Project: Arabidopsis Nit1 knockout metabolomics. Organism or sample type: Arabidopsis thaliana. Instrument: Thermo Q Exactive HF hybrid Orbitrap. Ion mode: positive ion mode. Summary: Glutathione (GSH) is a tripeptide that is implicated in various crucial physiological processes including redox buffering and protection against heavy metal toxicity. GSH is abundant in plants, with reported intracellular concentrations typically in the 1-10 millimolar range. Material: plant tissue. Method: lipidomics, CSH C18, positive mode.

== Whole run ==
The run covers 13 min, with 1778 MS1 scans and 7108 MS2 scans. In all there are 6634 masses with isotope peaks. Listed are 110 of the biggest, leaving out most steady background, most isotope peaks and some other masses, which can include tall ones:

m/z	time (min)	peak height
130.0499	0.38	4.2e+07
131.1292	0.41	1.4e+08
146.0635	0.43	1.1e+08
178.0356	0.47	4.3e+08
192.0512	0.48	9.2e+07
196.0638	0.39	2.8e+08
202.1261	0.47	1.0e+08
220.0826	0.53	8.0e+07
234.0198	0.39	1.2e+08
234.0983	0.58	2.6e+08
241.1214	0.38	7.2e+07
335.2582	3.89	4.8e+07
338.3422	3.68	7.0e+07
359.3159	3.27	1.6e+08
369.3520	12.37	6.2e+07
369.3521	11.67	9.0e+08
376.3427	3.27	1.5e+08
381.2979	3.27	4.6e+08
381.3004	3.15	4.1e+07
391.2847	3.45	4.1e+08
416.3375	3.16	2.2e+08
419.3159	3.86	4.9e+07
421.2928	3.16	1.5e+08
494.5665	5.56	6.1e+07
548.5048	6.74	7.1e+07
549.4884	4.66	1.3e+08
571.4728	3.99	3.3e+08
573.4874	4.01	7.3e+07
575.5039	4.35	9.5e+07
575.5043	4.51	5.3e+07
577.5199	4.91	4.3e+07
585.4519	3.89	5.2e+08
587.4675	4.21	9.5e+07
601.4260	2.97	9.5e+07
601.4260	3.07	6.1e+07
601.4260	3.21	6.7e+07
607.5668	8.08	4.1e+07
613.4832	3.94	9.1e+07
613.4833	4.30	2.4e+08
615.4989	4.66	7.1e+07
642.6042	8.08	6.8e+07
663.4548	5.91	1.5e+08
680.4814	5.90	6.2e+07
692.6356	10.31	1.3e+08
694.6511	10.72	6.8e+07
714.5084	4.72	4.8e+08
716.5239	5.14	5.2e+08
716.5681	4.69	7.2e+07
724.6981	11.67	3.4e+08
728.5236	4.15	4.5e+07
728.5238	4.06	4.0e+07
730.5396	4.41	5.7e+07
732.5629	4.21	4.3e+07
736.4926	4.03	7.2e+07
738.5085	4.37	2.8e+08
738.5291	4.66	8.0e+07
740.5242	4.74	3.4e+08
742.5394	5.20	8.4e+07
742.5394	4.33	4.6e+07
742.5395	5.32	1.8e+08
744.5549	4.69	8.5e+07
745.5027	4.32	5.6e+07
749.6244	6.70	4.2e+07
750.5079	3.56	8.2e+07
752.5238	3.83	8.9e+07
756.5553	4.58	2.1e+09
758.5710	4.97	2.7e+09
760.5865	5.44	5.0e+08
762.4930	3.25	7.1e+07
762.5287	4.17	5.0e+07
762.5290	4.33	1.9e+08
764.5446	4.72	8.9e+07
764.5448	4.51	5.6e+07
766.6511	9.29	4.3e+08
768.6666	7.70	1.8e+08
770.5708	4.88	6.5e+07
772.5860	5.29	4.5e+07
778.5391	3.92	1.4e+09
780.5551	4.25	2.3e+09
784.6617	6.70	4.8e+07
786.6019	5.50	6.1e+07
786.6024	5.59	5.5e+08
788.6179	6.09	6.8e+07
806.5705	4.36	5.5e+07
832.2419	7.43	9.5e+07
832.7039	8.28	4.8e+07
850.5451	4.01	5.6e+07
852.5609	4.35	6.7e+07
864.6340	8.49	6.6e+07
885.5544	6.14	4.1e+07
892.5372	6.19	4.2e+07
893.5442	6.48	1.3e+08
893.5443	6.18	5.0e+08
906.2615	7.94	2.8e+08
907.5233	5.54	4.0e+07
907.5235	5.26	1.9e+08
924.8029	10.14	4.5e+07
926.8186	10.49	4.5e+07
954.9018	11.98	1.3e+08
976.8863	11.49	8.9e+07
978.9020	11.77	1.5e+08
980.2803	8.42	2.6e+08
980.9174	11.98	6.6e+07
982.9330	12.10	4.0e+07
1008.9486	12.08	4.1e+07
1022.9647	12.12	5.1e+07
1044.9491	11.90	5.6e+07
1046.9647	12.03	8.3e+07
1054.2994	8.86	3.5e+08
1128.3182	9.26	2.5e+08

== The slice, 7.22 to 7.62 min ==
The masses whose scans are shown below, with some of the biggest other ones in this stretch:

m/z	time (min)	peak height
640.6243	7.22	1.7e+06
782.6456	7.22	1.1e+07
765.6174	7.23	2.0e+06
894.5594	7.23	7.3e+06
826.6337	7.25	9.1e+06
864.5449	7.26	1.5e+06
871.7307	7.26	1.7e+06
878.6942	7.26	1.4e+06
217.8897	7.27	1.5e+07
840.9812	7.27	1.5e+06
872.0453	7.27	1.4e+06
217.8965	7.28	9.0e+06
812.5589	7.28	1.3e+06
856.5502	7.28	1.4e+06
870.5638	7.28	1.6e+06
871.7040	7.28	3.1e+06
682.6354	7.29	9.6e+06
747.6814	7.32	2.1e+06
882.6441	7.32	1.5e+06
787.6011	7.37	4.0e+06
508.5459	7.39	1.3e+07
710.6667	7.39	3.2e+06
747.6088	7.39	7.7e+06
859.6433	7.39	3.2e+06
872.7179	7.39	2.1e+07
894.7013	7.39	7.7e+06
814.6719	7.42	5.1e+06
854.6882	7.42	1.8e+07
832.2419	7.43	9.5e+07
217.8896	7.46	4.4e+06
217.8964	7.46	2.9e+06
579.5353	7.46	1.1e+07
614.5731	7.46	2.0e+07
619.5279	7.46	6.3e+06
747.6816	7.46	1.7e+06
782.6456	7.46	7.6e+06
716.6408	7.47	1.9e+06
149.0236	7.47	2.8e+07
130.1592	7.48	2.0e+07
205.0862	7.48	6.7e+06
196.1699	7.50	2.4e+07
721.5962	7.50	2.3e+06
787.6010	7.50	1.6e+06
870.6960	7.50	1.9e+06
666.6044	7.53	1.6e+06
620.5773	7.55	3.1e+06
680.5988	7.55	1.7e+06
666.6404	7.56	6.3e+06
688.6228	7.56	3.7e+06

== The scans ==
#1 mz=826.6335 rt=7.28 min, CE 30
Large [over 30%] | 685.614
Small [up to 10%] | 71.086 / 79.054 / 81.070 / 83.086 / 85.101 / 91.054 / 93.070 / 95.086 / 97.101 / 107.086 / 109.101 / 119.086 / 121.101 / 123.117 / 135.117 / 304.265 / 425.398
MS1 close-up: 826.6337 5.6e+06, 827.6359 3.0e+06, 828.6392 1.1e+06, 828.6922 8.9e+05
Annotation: Fragment formulas: 685.614 C45H81O4+, 95.086 C7H11+, 93.070 C7H9+, 81.070 C6H9+. Fragments are those of a phosphatidylethanolamine. Mass fits PE 42:3, C47H88NO8P, as [M+H]+. Only the total of carbons and double bonds is known.

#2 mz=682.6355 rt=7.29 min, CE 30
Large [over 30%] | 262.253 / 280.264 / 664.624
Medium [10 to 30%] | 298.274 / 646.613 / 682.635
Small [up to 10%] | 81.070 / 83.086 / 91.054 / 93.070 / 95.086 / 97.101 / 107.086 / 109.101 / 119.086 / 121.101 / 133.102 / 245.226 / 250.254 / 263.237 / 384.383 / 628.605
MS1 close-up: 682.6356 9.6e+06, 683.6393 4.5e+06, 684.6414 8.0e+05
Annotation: Peaks explained: 664.624 C42H82NO4+, 280.264 C18H34NO+, 262.253 C18H32N+. C42H84NO5+; most likely C42H83NO5 as [M+H]+. No structure assigned. Likely class: Sphingolipids.

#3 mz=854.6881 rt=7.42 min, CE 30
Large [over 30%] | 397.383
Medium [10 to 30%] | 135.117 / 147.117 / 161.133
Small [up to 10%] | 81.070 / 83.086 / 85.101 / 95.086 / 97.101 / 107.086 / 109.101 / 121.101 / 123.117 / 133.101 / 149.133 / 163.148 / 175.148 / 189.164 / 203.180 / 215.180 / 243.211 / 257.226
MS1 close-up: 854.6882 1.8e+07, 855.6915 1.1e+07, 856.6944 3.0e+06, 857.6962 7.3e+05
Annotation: Assigned ions: 397.383 C29H49+, 147.117 C11H15+. Tentative: *OCC1OC(OC2CCC3(C)C(=CCC4C3CCC3(C)C(C(C)CCC(CC)C(C)C)CCC43)C2)C(O)C(O)C1O with * = one 18:3 acyl chain (C53H88O7, [M+NH4]+).

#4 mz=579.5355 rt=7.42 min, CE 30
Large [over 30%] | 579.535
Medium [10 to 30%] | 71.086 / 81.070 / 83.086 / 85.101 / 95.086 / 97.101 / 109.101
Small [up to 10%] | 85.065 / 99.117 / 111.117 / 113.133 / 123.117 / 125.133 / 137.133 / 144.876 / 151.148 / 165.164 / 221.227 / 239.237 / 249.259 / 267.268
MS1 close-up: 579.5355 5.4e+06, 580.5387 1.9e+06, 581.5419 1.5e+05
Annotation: Fragments: 95.086 C7H11+, 85.101 C6H13+, 71.086 C5H11+. Ion formula C37H71O4+; adduct and structure open. Likely class: Glycerolipids.

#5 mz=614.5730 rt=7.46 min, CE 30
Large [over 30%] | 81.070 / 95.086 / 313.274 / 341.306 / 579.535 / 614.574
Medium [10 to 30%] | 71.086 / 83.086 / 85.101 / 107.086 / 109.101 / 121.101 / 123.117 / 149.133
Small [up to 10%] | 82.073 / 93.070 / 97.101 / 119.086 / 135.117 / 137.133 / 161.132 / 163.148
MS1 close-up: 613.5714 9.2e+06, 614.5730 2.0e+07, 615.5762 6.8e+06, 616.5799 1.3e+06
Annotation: Assigned product ions: 579.535 C37H71O4+, 313.274 C19H37O3+, 81.070 C6H9+. diacylglycerol; DG 16:0_18:0; C37H72O5; [M+NH4]+.

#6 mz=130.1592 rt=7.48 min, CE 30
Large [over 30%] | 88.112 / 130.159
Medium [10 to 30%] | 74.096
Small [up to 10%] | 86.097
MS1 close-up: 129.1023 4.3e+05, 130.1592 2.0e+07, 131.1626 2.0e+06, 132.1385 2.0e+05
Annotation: Assigned ions: 88.112 C5H14N+, 74.096 C4H12N+. Ion formula C8H20N+; adduct and structure open. Likely class: Organonitrogen compounds.

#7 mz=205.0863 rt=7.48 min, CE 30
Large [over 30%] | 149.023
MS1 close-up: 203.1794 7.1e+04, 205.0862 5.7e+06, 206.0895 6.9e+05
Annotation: Ion formula C12H13O3+; adduct and structure open.

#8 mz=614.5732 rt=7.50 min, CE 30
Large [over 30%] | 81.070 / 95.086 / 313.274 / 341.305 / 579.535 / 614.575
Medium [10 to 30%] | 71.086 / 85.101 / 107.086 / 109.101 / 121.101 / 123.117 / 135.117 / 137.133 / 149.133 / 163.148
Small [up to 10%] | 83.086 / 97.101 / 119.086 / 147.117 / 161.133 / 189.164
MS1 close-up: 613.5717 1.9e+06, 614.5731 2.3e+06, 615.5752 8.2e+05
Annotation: Fragments: 579.535 C37H71O4+, 313.274 C19H37O3+, 95.086 C7H11+, 81.070 C6H9+. [M+NH4]+ of DG 16:0_18:0, C37H72O5 (rule-based lipid annotation).

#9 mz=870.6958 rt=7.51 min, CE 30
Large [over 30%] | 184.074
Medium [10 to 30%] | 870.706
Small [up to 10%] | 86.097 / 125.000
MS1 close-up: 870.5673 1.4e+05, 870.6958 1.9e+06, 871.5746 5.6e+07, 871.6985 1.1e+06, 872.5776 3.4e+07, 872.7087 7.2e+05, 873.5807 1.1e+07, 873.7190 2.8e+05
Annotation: Fragments: 184.074 C5H15NO4P+, 86.097 C5H12N+. C50H97NO8P+; most likely C50H96NO8P as [M+H]+. No structure assigned. Likely class: Glycerophospholipids.

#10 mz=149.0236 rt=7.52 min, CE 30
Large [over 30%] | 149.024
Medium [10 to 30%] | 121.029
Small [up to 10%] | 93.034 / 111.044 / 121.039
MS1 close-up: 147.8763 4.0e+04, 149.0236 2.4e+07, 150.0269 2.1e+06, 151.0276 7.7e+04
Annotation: Peaks explained: 121.029 C7H5O2+, 93.034 C6H5O+. Ion formula C8H5O3+; adduct and structure open.

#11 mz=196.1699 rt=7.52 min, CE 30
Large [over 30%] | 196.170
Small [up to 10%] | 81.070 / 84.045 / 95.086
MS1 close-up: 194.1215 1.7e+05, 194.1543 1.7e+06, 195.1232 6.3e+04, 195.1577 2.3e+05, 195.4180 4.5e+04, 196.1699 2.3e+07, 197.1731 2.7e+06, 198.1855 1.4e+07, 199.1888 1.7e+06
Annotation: Ion formula C12H22NO+; adduct and structure open.

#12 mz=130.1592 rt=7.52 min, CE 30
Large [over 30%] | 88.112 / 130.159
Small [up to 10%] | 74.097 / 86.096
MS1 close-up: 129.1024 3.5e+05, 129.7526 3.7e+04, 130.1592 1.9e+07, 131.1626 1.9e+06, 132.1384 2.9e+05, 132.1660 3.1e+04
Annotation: Fragments: 88.112 C5H14N+, 74.097 C4H12N+. Ion formula C8H20N+; adduct and structure open. Likely class: Organonitrogen compounds.

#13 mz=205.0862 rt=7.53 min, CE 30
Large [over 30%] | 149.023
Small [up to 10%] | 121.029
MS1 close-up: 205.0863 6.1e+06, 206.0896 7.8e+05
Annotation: Ion formula C12H13O3+; adduct and structure open. May be an in-source fragment.

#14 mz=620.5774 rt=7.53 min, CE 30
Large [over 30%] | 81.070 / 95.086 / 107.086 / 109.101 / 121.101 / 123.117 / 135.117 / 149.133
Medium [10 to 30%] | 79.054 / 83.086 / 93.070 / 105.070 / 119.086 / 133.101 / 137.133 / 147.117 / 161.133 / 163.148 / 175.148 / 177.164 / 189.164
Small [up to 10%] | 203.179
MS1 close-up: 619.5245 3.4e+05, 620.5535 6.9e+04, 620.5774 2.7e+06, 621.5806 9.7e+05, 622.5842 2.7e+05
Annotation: Fragment formulas: 95.086 C7H11+, 81.070 C6H9+. Tentative composition C43H74NO+. Likely class: Prenol lipids.

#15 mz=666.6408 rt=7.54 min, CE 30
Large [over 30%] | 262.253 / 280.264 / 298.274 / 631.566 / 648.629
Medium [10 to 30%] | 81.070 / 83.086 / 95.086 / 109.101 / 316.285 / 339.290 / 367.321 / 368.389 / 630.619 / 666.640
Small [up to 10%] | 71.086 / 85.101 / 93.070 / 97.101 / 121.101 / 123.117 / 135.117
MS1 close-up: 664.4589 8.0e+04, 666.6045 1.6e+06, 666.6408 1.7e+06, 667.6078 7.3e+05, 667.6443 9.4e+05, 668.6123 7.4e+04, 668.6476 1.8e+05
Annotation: Fragment formulas: 648.629 C42H82NO3+, 367.321 C23H43O3+, 339.290 C21H39O3+, 298.274 C18H36NO2+, 280.264 C18H34NO+, 262.253 C18H32N+. Ion formula C42H84NO4+; adduct and structure open. Likely class: Sphingolipids.

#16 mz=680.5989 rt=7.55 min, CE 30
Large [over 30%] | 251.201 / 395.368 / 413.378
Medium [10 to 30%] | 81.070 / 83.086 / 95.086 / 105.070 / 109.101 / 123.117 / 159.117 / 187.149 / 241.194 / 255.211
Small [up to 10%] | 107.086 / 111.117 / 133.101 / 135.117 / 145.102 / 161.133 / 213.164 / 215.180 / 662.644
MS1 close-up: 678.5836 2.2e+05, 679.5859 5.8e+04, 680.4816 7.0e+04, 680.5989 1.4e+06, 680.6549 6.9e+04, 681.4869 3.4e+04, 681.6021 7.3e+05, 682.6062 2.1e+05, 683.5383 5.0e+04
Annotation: Fragment formulas: 413.378 C29H49O+, 395.368 C29H47+. Tentative composition C45H78NO3+.

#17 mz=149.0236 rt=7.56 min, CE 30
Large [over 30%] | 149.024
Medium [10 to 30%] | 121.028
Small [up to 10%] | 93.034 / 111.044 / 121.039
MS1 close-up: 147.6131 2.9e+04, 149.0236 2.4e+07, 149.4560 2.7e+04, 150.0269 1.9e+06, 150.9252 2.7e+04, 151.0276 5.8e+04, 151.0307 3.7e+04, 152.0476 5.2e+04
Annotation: Assigned product ions: 121.028 C7H5O2+, 93.034 C6H5O+. Ion formula C8H5O3+; adduct and structure open.

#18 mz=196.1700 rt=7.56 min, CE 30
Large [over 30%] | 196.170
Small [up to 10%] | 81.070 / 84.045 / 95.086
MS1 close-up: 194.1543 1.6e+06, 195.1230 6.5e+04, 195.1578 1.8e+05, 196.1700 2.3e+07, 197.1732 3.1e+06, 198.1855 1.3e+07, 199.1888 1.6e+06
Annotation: Assigned product ions: 95.086 C7H11+, 84.045 C4H6NO+, 81.070 C6H9+. Ion formula C12H22NO+; adduct and structure open.

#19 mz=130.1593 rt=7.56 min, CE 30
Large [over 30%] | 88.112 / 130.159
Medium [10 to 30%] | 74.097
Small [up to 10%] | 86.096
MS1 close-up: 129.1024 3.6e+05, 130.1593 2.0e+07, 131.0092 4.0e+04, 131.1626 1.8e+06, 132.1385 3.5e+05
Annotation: Fragments: 88.112 C5H14N+, 74.097 C4H12N+. Ion formula C8H20N+; adduct and structure open. Likely class: Organonitrogen compounds.

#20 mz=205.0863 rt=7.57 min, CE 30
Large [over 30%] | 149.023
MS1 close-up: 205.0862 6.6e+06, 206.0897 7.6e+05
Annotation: Ion formula C12H13O3+; adduct and structure open. May be an in-source fragment.

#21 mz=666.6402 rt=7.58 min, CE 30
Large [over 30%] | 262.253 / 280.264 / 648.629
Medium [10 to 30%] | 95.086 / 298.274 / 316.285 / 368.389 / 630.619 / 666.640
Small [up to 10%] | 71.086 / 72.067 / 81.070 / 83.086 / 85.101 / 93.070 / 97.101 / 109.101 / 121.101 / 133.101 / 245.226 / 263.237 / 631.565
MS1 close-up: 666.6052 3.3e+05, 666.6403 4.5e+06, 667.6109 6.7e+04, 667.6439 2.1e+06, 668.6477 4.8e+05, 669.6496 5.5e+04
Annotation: Assigned ions: 648.629 C42H82NO3+, 262.253 C18H32N+. Ion formula C42H84NO4+; adduct and structure open. Likely class: Sphingolipids.

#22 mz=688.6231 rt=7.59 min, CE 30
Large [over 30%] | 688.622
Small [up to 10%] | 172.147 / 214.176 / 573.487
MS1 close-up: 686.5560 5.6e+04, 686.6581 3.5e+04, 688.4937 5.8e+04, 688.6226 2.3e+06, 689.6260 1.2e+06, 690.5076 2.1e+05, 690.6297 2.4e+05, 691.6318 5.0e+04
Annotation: Lipid Cer 42:1;O3 (C42H83NO4, [M+Na]+); chains and positions are not fixed. This ion alone may not settle the call.

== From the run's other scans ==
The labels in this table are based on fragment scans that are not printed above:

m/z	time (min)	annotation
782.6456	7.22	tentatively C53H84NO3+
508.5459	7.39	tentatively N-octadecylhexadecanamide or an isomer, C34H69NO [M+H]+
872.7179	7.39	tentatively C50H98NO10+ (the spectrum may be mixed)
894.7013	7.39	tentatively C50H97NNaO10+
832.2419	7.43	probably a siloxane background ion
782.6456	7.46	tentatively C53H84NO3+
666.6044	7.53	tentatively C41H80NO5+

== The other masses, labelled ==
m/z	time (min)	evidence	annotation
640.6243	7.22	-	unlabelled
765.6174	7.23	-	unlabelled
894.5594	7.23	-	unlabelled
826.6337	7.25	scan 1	PE 42:3, C47H88NO8P [M+H]+
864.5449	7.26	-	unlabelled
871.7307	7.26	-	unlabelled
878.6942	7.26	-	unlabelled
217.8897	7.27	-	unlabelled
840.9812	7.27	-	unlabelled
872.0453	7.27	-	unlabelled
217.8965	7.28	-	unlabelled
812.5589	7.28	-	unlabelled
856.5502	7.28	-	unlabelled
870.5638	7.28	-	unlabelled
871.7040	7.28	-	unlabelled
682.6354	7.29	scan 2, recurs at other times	probably C42H83NO5 [M+H]+ (perhaps background, or a peak's tail)
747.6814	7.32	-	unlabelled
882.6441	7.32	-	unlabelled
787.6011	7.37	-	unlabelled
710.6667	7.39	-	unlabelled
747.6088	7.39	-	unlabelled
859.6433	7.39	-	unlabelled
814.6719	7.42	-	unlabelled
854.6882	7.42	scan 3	probably C53H88O7 [M+NH4]+
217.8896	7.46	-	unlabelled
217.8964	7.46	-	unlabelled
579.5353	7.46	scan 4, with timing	probably [M+H-H2O]+ of the molecule that gives 614.5731 (DG 16:0_18:0)
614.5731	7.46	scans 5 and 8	DG 16:0_18:0, C37H72O5 [M+NH4]+
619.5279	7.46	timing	probably [M+Na]+ of the molecule that gives 614.5731 (DG 16:0_18:0)
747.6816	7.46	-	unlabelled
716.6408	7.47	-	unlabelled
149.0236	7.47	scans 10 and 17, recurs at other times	C8H5O3+ (perhaps background, or a peak's tail)
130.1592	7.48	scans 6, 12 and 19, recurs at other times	C8H20N+ (perhaps background, or a peak's tail)
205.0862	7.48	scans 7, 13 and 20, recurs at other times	C12H13O3+ (perhaps background, or a peak's tail)
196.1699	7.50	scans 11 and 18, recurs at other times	C12H22NO+ (perhaps background, or a peak's tail)
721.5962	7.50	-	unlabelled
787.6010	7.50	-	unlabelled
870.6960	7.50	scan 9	probably C50H96NO8P [M+H]+
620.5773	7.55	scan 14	tentatively C43H74NO+
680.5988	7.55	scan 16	tentatively C45H78NO3+
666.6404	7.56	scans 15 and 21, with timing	probably [M+H]+ of the molecule that gives 688.6228 (likely Cer 42:1;O3)
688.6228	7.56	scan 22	likely Cer 42:1;O3, C42H83NO4 [M+Na]+

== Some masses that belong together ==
- At 7.46 min, 3 masses probably come from one molecule, DG 16:0_18:0 (C37H72O5): 614.5731 [M+NH4]+, 619.5279 [M+Na]+ and 579.5353 [M+H-H2O]+.
- At 7.56 min, 2 masses probably come from one molecule, likely Cer 42:1;O3 (C42H83NO4): 688.6228 [M+Na]+ and 666.6404 [M+H]+.